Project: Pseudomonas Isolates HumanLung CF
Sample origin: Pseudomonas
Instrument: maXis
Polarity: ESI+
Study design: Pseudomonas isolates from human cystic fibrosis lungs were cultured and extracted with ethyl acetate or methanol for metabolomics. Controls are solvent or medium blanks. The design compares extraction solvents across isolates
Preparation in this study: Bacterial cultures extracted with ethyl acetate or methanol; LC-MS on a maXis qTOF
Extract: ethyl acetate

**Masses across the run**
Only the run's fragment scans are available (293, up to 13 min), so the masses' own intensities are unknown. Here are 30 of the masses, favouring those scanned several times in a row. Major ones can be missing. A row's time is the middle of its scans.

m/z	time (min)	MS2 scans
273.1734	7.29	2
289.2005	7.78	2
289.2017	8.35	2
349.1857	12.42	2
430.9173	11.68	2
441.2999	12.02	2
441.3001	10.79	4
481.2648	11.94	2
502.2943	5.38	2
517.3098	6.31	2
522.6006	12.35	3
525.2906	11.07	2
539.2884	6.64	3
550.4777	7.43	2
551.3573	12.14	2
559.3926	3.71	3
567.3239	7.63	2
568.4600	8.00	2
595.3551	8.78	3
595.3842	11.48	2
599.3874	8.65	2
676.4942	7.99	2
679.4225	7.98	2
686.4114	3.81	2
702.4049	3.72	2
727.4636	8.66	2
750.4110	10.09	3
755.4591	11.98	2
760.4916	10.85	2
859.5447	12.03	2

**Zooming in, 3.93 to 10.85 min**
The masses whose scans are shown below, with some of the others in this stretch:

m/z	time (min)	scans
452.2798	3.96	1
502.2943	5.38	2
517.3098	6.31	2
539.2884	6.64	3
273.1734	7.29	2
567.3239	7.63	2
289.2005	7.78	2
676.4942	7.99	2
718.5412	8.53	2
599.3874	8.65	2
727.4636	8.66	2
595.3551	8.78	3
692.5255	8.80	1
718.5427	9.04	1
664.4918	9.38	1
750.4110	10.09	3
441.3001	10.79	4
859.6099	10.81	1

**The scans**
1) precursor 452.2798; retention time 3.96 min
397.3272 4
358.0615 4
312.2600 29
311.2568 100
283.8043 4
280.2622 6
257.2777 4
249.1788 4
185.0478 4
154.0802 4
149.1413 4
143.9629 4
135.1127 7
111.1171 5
The ion is C21H43NO7P+. Likely class: Glycerophospholipids.

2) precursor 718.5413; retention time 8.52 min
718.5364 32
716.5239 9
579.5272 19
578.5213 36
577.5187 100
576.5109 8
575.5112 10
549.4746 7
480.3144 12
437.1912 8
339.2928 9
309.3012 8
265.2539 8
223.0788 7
The ion is C39H77NO8P+. Likely class: Glycerophospholipids.

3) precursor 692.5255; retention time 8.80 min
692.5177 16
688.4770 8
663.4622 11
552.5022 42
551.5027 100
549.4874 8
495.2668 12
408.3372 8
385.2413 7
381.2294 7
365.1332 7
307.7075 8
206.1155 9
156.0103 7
The ion is C37H75NO8P+. Likely class: Glycerophospholipids.

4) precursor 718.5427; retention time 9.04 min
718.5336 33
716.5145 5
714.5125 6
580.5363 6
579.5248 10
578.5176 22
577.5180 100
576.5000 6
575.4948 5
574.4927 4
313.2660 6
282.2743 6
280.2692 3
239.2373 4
The ion is C39H77NO8P+.

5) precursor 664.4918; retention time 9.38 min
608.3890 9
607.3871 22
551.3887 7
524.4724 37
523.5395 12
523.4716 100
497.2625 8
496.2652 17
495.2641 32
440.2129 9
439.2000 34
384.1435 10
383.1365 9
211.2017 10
The ion is C35H71NO8P+. Likely class: Glycerophospholipids.

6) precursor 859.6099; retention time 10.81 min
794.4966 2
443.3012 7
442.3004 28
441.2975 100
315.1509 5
The ion is C52H84NaO8+. Likely class: Benzene and substituted derivatives.

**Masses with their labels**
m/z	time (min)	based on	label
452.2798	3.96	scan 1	C21H43NO7P+
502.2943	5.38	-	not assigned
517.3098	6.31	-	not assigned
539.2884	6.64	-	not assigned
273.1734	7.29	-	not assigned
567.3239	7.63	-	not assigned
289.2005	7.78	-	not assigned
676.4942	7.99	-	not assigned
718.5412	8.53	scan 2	C39H77NO8P+
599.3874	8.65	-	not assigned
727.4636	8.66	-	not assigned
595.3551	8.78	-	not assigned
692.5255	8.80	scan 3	C37H75NO8P+
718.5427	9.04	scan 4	C39H77NO8P+
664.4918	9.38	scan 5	C35H71NO8P+
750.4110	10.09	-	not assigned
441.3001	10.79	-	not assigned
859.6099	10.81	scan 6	C52H84NaO8+